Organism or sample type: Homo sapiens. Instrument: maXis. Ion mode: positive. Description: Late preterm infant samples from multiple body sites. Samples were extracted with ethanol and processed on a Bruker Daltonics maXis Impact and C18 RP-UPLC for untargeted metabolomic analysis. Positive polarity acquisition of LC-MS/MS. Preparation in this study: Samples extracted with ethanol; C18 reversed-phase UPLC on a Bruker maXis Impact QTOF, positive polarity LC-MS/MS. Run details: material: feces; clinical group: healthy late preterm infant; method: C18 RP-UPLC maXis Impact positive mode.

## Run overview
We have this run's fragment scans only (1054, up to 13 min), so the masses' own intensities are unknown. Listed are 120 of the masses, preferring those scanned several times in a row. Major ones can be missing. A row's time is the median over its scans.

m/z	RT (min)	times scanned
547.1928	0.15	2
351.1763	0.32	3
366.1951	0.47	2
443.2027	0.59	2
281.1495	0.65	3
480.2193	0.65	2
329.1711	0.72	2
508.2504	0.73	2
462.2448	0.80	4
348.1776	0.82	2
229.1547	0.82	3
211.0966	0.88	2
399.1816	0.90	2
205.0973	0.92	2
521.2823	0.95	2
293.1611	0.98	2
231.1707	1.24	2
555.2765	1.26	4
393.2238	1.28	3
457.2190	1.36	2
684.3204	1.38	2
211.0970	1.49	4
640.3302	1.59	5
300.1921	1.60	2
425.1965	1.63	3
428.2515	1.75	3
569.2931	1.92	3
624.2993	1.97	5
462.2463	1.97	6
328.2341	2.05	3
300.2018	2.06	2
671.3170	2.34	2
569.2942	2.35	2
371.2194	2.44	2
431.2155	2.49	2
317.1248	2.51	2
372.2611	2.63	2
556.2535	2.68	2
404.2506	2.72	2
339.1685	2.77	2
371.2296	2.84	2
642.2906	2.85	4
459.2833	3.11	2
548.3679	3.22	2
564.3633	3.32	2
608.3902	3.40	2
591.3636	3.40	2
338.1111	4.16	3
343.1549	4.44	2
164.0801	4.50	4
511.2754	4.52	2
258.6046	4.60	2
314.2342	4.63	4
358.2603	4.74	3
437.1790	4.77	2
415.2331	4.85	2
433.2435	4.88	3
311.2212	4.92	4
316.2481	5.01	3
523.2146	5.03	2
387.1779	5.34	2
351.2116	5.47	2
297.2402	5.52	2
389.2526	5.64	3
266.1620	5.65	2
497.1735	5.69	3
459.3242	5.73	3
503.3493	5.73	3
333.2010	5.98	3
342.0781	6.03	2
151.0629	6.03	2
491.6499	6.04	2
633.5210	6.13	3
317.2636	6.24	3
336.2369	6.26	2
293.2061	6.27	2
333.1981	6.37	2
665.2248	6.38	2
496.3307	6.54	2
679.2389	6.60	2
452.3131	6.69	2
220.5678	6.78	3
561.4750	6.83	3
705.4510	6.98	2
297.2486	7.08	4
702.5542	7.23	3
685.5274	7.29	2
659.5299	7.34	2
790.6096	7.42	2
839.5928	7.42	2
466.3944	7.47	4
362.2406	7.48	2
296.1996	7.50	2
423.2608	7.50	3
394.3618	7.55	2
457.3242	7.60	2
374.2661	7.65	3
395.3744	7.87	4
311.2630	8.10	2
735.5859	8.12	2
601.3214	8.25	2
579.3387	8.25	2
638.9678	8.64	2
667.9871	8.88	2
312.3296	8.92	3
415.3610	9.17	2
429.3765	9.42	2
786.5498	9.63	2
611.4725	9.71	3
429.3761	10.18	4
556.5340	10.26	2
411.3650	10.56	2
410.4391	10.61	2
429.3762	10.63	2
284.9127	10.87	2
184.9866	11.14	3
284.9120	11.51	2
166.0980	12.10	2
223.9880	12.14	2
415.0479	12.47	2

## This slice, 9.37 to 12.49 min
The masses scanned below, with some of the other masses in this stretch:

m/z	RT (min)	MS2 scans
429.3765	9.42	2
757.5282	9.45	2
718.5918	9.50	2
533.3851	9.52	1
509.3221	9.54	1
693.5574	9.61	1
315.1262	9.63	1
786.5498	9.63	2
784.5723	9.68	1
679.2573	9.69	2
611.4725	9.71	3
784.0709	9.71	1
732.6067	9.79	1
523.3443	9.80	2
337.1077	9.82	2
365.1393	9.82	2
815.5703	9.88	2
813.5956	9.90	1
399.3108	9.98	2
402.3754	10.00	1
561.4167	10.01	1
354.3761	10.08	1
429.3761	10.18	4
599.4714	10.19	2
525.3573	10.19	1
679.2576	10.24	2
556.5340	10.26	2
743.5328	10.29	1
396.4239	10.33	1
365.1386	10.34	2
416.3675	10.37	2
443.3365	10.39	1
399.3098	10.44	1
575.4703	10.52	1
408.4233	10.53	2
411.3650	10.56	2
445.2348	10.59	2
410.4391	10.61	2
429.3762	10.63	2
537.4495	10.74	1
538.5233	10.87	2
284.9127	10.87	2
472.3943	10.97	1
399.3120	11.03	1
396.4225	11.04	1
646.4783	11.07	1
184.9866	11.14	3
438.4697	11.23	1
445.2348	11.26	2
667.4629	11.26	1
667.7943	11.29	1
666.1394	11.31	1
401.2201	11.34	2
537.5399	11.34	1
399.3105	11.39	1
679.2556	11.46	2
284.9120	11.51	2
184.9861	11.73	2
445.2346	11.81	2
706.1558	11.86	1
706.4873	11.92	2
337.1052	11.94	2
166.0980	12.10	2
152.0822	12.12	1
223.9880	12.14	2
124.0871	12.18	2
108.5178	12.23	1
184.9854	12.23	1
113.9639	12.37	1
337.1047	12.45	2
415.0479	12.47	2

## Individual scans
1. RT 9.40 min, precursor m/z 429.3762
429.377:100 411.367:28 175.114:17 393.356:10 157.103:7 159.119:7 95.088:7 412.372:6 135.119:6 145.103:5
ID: [M+H]+ of C29H48O2; a weak lead is CCC(CCC(C)C1CCC2C3C(=O)C=C4CC(O)CCC4(C)C3CCC12C)C(C)C or something close to it. Confidence 0.51.
Structure candidates for C29H48O2 [M+H]+, most likely first: CCC(CCC(C)C1CCC2C3C(=O)C=C4CC(O)CCC4(C)C3CCC12C)C(C)C (24%); 6alpha-hydroxystigmast-4-en-3-one, CCC(CCC(C)C1CCC2C3CC(O)C4=CC(=O)CCC4(C)C3CCC12C)C(C)C (10%); CCC(CCC(C)C1CCC2C3C(C=O)=C4CC(O)CCC4(C)C3CCC12C)C(C)C (5%); none of these (61%)
Peaks: 429.377: C29H49O2+ (precursor); 411.367: C29H47O+ loss of H2O; 393.356: C29H45+ loss of 2 H2O; 175.114: C12H15O+; 159.119: C12H15+; 157.103: C12H13+; 145.103: C11H13+; 135.119: C10H15+; 95.088: C7H11+

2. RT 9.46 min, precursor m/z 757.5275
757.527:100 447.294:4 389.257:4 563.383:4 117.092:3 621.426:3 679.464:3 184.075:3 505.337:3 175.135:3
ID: Ion formula probably C42H75N2NaO6P+. Another ion of the same compound would help confirm this. Confidence 0.87.
Peaks: 757.527: C42H75N2NaO6P+ (precursor); 117.092: C6H13O2+

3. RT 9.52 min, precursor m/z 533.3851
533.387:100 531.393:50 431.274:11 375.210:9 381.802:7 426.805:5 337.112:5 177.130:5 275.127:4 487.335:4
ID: Ion formula probably C30H54NaO6+. Another ion of the same compound would help confirm this.

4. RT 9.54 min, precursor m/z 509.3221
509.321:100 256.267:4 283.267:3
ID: Ion formula probably C30H47NaO3P+. Another ion of the same compound would help confirm this.

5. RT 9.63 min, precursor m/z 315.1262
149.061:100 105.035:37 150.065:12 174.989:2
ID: [M+H]+ of C18H18O5; probably Diethylene glycol dibenzoate, O=C(OCCOCCOC(=O)c1ccccc1)c1ccccc1 or a near isomer. Confidence 0.89.
Structure candidates for C18H18O5 [M+H]+, most likely first: Diethylene glycol dibenzoate, O=C(OCCOCCOC(=O)c1ccccc1)c1ccccc1 (45%); none of these (55%)
Peaks: 149.061: C9H9O2+ loss of C9H10O3; 105.035: C7H5O+

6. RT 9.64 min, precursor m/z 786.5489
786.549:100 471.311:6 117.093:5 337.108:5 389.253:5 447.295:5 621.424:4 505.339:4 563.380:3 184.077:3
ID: Ion formula probably C44H78NNaO7P+. Another ion of the same compound would help confirm this. Confidence 0.72.
Peaks: 786.549: C44H78NNaO7P+ (precursor); 184.077: C12H10NO+; 117.093: C6H13O2+

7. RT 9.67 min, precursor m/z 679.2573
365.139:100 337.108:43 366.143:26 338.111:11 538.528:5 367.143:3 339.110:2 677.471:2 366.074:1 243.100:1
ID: Candidate ion formulas, none certain: C40H39O10+, score 0.14. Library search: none.

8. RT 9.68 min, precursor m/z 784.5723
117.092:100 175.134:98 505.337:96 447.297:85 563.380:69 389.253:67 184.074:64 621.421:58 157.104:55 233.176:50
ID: [M]+ of C44H83NO6PS; a weak lead is arachidonoyl monothiophosphatidylcholine, CCCCCC=CCC=CCC=CCC=CCCCC(=O)SC(COCCCCCCCCCCCCCCCC)COP(=O)(O)OCC[N+](C)(C)C or something close to it. A better scan would help confirm this. Confidence 0.52.
Peaks: 447.297: C27H43O3S+; 184.074: C5H15NO4P+; 175.134: C9H19O3+; 117.092: C6H13O2+

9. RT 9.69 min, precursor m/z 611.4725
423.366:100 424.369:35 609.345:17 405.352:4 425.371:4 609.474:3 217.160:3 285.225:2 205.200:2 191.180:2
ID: C39H63O5+; most likely C39H62O5 as [M+H]+. No structure assigned. Confidence 0.88. Likely class: Prenol lipids.
Peaks: 423.366: C30H47O+ loss of C9H16O4; 405.352: C30H45+

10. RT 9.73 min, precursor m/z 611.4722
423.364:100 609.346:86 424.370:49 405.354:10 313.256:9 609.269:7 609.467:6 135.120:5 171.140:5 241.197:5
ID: C39H63O5+; most likely C39H62O5 as [M+H]+. No structure assigned. Confidence 0.86. Likely class: Prenol lipids.
Peaks: 423.364: C30H47O+ loss of C9H16O4; 405.354: C30H45+; 313.256: C22H33O+; 241.197: C18H25+; 171.140: C10H19O2+

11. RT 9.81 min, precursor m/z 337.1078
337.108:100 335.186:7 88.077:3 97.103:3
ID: Ion formula probably C18H18NaO5+. A better scan would help confirm this.

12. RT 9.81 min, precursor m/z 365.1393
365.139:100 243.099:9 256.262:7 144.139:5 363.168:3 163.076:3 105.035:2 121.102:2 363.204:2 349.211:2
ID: Ion formula probably C20H22NaO5+. A better scan would help confirm this.

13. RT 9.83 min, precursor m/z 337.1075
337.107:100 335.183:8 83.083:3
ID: Ion formula probably C18H18NaO5+. A better scan would help confirm this.

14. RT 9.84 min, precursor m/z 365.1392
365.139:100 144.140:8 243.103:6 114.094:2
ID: Ion formula probably C20H22NaO5+. A better scan would help confirm this.

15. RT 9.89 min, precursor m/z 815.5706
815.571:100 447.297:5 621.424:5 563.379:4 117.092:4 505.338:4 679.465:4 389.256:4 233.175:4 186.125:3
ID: Ion formula probably C46H81NaO8P+. Another ion of the same compound would help confirm this. Confidence 0.82.
Peaks: 233.175: C12H25O4+; 117.092: C6H13O2+

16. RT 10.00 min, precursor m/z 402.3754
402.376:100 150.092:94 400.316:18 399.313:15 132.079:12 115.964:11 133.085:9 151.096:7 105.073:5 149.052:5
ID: Ion formula probably C27H48NO+. A better scan would help confirm this. Confidence 0.71.
Structure candidates for C27H47NO [M+H]+, most likely first: N-octadecyl-3-phenylpropanamide, CCCCCCCCCCCCCCCCCCNC(=O)CCc1ccccc1 (11%); CCCCCCCCCCCCCCCCCCNC(=O)c1ccc(CC)cc1 (in silico) (7%); none of these (82%)
Peaks: 402.376: C27H48NO+ (precursor); 150.092: C9H12NO+

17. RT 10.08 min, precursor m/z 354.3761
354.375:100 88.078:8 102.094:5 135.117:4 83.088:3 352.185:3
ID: [M+H]+ of C23H47NO; a weak lead is N-undecyldodecanamide, CCCCCCCCCCCNC(=O)CCCCCCCCCCC or something close to it. Confidence 0.51. Likely class: Fatty Acyls. A better scan would help confirm this.
Peaks: 354.375: C23H48NO+ (precursor); 135.117: C10H15+; 102.094: C5H12NO+; 88.078: C4H10NO+; 83.088: C6H11+

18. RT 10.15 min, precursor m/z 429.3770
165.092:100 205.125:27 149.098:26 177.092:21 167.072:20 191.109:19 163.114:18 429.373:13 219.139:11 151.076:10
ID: Ion formula probably C29H49O2+. Confidence 0.58.
Peaks: 429.373: C29H49O2+ (precursor); 219.139: C14H19O2+; 205.125: C13H17O2+; 191.109: C12H15O2+; 177.092: C11H13O2+; 165.092: C10H13O2+; 163.114: C11H15O+; 151.076: C9H11O2+; 149.098: C10H13O+

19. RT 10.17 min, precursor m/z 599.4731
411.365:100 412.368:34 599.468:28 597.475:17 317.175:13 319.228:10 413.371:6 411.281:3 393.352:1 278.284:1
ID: C38H63O5+; most likely C38H62O5 as [M+H]+. No structure assigned. Confidence 0.73.
Structure candidates for C38H62O5 [M+H]+, most likely first: CCC(CCC(C)C1CCC2C3C(=O)C=C4CC(OC(=O)CCCCCCCC(=O)O)CCC4(C)C3CCC12C)C(C)C (in silico) (15%); none of these (85%)
Peaks: 599.468: C38H63O5+ (precursor); 411.365: C29H47O+ loss of C9H16O4; 319.228: C20H31O3+; 317.175: C19H25O4+

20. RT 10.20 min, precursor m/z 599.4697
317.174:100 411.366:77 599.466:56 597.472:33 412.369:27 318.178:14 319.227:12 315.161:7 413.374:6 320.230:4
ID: C38H63O5+; most likely C38H62O5 as [M+H]+. No structure assigned. Confidence 0.70.
Structure candidates for C38H62O5 [M+H]+, most likely first: CCC(CCC(C)C1CCC2C3C(=O)C=C4CC(OC(=O)CCCCCCCC(=O)O)CCC4(C)C3CCC12C)C(C)C (in silico) (15%); none of these (85%)
Peaks: 599.466: C38H63O5+ (precursor); 411.366: C29H47O+ loss of C9H16O4; 319.227: C20H31O3+; 317.174: C19H25O4+; 315.161: C19H23O4+

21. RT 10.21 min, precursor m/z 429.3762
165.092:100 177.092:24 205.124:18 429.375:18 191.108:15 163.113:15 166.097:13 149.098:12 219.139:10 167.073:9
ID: Composition C29H49O2+; not identified further. Confidence 0.94. Likely class: Prenol lipids. A better scan would help confirm this.
Peaks: 429.375: C29H49O2+ (precursor); 219.139: C14H19O2+; 205.124: C13H17O2+; 191.108: C12H15O2+; 177.092: C11H13O2+; 165.092: C10H13O2+; 163.113: C11H15O+; 149.098: C10H13O+

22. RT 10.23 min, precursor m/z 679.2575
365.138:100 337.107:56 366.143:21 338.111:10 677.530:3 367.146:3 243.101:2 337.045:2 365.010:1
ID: Candidate ion formulas, none certain: C33H43O15+, score 0.13. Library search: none.

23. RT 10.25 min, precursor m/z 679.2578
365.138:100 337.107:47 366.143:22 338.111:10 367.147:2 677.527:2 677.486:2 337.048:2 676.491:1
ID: Candidate ion formulas, none certain: C40H39O10+, score 0.15. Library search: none.

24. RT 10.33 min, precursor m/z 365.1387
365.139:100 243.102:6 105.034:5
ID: Ion formula probably C20H22NaO5+. A better scan would help confirm this. Confidence 0.87.
Peaks: 365.139: C20H22NaO5+ (precursor); 105.034: C7H5O+

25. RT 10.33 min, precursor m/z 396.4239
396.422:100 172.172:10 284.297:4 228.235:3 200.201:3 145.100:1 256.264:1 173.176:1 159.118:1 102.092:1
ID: C26H54NO+; most likely C26H53NO as [M+H]+. No structure assigned. A better scan would help confirm this. Confidence 0.87.
Structure candidates for C26H53NO [M+H]+, most likely first: N-octyloctadecanamide, CCCCCCCCCCCCCCCCCC(=O)NCCCCCCCC (26%); N-hexadecyldecanamide, CCCCCCCCCCCCCCCCNC(=O)CCCCCCCCC (13%); 16-methyl-N-octylheptadecanamide, CCCCCCCCNC(=O)CCCCCCCCCCCCCCC(C)C (9%); N,N-dimethyltetracosanamide, CCCCCCCCCCCCCCCCCCCCCCCC(=O)N(C)C (5%); none of these (47%)
Peaks: 396.422: C26H54NO+ (precursor); 284.297: C18H38NO+ loss of C8H16; 256.264: C16H34NO+ loss of C10H20; 228.235: C14H30NO+ loss of C12H24; 200.201: C12H26NO+ loss of C14H28; 172.172: C10H22NO+; 102.092: C5H12NO+

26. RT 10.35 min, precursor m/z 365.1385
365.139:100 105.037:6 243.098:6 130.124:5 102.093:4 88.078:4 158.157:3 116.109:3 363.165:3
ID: Ion formula probably C20H22NaO5+. A better scan would help confirm this.

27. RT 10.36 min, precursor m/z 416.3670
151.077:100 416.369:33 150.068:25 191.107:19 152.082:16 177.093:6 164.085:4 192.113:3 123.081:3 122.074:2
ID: Candidate ion formulas, none certain: C24H51NO2P+, score 0.37; C26H46N3O+, score 0.14. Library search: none.

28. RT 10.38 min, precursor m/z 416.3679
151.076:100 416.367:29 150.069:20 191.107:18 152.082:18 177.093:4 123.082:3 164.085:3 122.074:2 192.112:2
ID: Candidate ion formulas, none certain: C24H51NO2P+, score 0.39. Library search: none.

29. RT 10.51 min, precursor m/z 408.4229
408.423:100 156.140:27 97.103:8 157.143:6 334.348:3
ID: Ion formula probably C27H54NO+. Confidence 0.53.
Structure candidates for C27H53NO [M+H]+, most likely first: N-pentyldocos-11-enamide, CCCCCCCCCCC=CCCCCCCCCCC(=O)NCCCCC (39%); none of these (61%)
Peaks: 408.423: C27H54NO+ (precursor); 334.348: C23H44N+ loss of C4H10O; 156.140: C9H18NO+; 97.103: C7H13+

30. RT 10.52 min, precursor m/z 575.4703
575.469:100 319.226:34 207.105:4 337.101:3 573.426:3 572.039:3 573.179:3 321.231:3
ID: Candidate ion formulas, none certain: C36H63O5+, score 0.20. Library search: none.

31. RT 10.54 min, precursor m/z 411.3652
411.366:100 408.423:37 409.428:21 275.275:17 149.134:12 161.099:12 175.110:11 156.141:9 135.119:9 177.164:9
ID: C29H47O+; most likely C29H46O as [M+H]+. No structure assigned. Confidence 0.76. Likely class: Steroids and steroid derivatives. A better scan would help confirm this.
Structure candidates for C29H46O [M+H]+, most likely first: Stigmasta-4,6-dien-3-one, CCC(CCC(C)C1CCC2C3C=CC4=CC(=O)CCC4(C)C3CCC12C)C(C)C (35%); Stigmasta-3,5-dien-7-one, CCC(CCC(C)C1CCC2C3C(=O)C=C4C=CCCC4(C)C3CCC12C)C(C)C (6%); none of these (59%)
Peaks: 411.366: C29H47O+ (precursor); 275.275: C20H35+ loss of C9H12O; 177.164: C13H21+; 161.099: C11H13O+; 149.134: C11H17+; 135.119: C10H15+

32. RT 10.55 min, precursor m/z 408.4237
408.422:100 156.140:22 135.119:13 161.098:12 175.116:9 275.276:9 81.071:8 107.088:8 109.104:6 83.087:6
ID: C27H54NO+; most likely C27H53NO as [M+H]+. No structure assigned. A better scan would help confirm this. Confidence 0.73.
Structure candidates for C27H53NO [M+H]+, most likely first: N-pentyldocos-11-enamide, CCCCCCCCCCC=CCCCCCCCCCC(=O)NCCCCC (28%); none of these (72%)
Peaks: 408.422: C27H54NO+ (precursor); 156.140: C9H18NO+; 135.119: C10H15+; 107.088: C8H11+; 83.087: C6H11+; 81.071: C6H9+

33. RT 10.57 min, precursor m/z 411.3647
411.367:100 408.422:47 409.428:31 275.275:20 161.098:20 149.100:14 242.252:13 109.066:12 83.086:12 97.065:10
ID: C29H47O+; most likely C29H46O as [M+H]+. No structure assigned. A better scan would help confirm this. Confidence 0.75.
Structure candidates for C29H46O [M+H]+, most likely first: Stigmasta-4,6-dien-3-one, CCC(CCC(C)C1CCC2C3C=CC4=CC(=O)CCC4(C)C3CCC12C)C(C)C (32%); Stigmasta-3,5-dien-7-one, CCC(CCC(C)C1CCC2C3C(=O)C=C4C=CCCC4(C)C3CCC12C)C(C)C (6%); none of these (62%)
Peaks: 411.367: C29H47O+ (precursor); 275.275: C20H35+ loss of C9H12O; 161.098: C11H13O+; 109.066: C7H9O+; 97.065: C6H9O+; 83.086: C6H11+

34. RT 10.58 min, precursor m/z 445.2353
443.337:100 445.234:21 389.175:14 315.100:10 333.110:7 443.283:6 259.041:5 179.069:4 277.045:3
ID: Ion formula probably C20H39NaO7P+. Some main peaks are unassigned, so the spectrum may be mixed.

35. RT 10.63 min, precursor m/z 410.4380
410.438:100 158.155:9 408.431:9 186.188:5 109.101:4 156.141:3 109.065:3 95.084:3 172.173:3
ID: Ion formula probably C27H56NO+. Confidence 0.61.
Structure candidates for C27H55NO [M+H]+, most likely first: 2-heptyl-3-methylnonadecanamide, CCCCCCCCCCCCCCCCC(C)C(CCCCCCC)C(N)=O (17%); N-octadecylnonanamide, CCCCCCCCCCCCCCCCCCNC(=O)CCCCCCCC (6%); heptacosanamide, CCCCCCCCCCCCCCCCCCCCCCCCCCC(N)=O (4%); N-methylhexacosanamide, CCCCCCCCCCCCCCCCCCCCCCCCCC(=O)NC (3%); none of these (70%)
Peaks: 186.188: C11H24NO+; 158.155: C9H20NO+; 156.141: C9H18NO+; 109.101: C8H13+; 95.084: C7H11+

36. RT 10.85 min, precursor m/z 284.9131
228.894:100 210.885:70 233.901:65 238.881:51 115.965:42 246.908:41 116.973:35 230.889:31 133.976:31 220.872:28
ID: Likely inorganic or metal-containing ion. Confidence 0.80.

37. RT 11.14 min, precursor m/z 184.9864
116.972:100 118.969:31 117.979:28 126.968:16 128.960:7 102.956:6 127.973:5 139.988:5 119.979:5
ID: Likely inorganic or metal-containing ion. Confidence 0.80.

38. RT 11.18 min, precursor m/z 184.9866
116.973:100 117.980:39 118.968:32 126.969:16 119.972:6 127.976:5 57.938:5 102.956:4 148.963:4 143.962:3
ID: Likely inorganic or metal-containing ion. Confidence 0.80.

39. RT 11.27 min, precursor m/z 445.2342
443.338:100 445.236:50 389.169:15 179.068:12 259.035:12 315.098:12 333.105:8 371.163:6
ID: Ion formula probably C20H39NaO7P+.

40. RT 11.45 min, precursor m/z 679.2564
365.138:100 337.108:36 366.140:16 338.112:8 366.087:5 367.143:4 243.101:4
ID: Candidate ion formulas, none certain: C40H39O10+, score 0.14. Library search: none.

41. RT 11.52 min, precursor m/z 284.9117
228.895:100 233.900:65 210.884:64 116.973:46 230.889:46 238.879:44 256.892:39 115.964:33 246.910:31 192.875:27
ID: Likely inorganic or metal-containing ion. Confidence 0.80.

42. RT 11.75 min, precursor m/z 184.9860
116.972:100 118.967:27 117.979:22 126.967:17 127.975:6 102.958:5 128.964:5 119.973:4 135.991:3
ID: Likely inorganic or metal-containing ion. Confidence 0.80.

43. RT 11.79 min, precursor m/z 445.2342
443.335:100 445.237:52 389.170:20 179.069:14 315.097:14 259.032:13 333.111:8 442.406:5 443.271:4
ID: Ion formula probably C20H39NaO7P+.

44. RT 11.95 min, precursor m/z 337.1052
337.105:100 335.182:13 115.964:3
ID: Ion formula probably C27H13+. Possibly formed in the source.

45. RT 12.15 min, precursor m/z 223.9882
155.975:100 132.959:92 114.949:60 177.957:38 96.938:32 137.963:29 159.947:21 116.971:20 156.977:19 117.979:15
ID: Likely inorganic or metal-containing ion. Confidence 0.80.

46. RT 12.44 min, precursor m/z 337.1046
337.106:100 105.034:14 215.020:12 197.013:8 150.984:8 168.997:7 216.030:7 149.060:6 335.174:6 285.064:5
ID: Likely Diethylene glycol dibenzoate, O=C(OCCOCCOC(=O)c1ccccc1)c1ccccc1 (C18H18O5, [M+Na]+).

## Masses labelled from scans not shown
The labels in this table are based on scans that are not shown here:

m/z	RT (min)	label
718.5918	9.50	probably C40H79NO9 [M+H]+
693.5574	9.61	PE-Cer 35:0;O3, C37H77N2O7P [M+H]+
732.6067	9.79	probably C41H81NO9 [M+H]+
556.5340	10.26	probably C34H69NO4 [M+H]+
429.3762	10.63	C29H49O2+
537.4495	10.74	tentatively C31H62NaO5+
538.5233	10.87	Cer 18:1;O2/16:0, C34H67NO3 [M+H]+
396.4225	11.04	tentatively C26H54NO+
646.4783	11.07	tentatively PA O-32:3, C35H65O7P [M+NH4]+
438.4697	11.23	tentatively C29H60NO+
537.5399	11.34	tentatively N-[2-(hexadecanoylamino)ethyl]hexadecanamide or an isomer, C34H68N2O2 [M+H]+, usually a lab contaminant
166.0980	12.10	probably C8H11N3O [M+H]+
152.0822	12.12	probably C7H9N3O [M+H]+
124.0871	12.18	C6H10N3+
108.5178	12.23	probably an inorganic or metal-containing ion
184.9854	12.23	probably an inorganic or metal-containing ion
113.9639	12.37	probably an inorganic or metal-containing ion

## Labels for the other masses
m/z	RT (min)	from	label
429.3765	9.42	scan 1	tentatively CCC(CCC(C)C1CCC2C3C(=O)C=C4CC(O)CCC4(C)C3CCC12C)C(C)C or an isomer, C29H48O2 [M+H]+
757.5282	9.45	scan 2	tentatively C42H75N2NaO6P+
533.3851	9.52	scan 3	tentatively C30H54NaO6+
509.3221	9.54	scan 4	tentatively C30H47NaO3P+
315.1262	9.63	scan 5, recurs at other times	likely Diethylene glycol dibenzoate or an isomer, C18H18O5 [M+H]+, usually a lab contaminant (perhaps background, or a peak's tail)
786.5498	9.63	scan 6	tentatively C44H78NNaO7P+
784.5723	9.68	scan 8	tentatively arachidonoyl monothiophosphatidylcholine or an isomer, C44H83NO6PS [M]+
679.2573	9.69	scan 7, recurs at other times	unlabelled (perhaps background, or a peak's tail)
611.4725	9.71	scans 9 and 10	probably C39H62O5 [M+H]+
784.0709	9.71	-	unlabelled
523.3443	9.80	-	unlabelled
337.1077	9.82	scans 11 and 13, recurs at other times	tentatively C18H18NaO5+ (perhaps background, or a peak's tail)
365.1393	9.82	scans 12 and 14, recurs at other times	tentatively C20H22NaO5+ (perhaps background, or a peak's tail)
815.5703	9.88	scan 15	tentatively C46H81NaO8P+
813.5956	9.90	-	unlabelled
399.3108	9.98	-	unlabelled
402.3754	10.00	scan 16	tentatively C27H48NO+
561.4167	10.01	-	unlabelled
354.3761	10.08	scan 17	tentatively N-undecyldodecanamide or an isomer, C23H47NO [M+H]+
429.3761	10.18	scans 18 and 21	tentatively C29H49O2+
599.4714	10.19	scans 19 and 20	probably C38H62O5 [M+H]+
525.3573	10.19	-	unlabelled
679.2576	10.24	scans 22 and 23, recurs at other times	unlabelled (perhaps background, or a peak's tail)
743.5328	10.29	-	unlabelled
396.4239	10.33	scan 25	probably C26H53NO [M+H]+
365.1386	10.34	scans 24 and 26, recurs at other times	tentatively C20H22NaO5+ (perhaps background, or a peak's tail)
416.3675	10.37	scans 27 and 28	unlabelled
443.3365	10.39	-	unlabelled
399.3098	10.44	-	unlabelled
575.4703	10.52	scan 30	unlabelled
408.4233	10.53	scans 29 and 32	probably C27H53NO [M+H]+
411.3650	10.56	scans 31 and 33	probably C29H46O [M+H]+
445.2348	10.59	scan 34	tentatively C20H39NaO7P+ (the spectrum may be mixed)
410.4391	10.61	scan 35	tentatively C27H56NO+
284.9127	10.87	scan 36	probably an inorganic or metal-containing ion
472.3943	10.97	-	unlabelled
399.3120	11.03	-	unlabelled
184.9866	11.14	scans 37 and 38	probably an inorganic or metal-containing ion
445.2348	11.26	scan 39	tentatively C20H39NaO7P+
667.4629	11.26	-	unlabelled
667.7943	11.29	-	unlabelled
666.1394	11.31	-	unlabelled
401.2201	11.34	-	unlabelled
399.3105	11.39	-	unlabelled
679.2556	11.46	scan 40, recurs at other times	unlabelled (perhaps background, or a peak's tail)
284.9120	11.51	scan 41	probably an inorganic or metal-containing ion
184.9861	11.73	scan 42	probably an inorganic or metal-containing ion
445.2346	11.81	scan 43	tentatively C20H39NaO7P+
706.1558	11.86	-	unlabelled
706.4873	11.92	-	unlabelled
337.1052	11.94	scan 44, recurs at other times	tentatively C27H13+ (perhaps background, or a peak's tail)
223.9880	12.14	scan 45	probably an inorganic or metal-containing ion
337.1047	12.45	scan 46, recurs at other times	likely Diethylene glycol dibenzoate, C18H18O5 [M+Na]+, usually a lab contaminant (perhaps background, or a peak's tail)
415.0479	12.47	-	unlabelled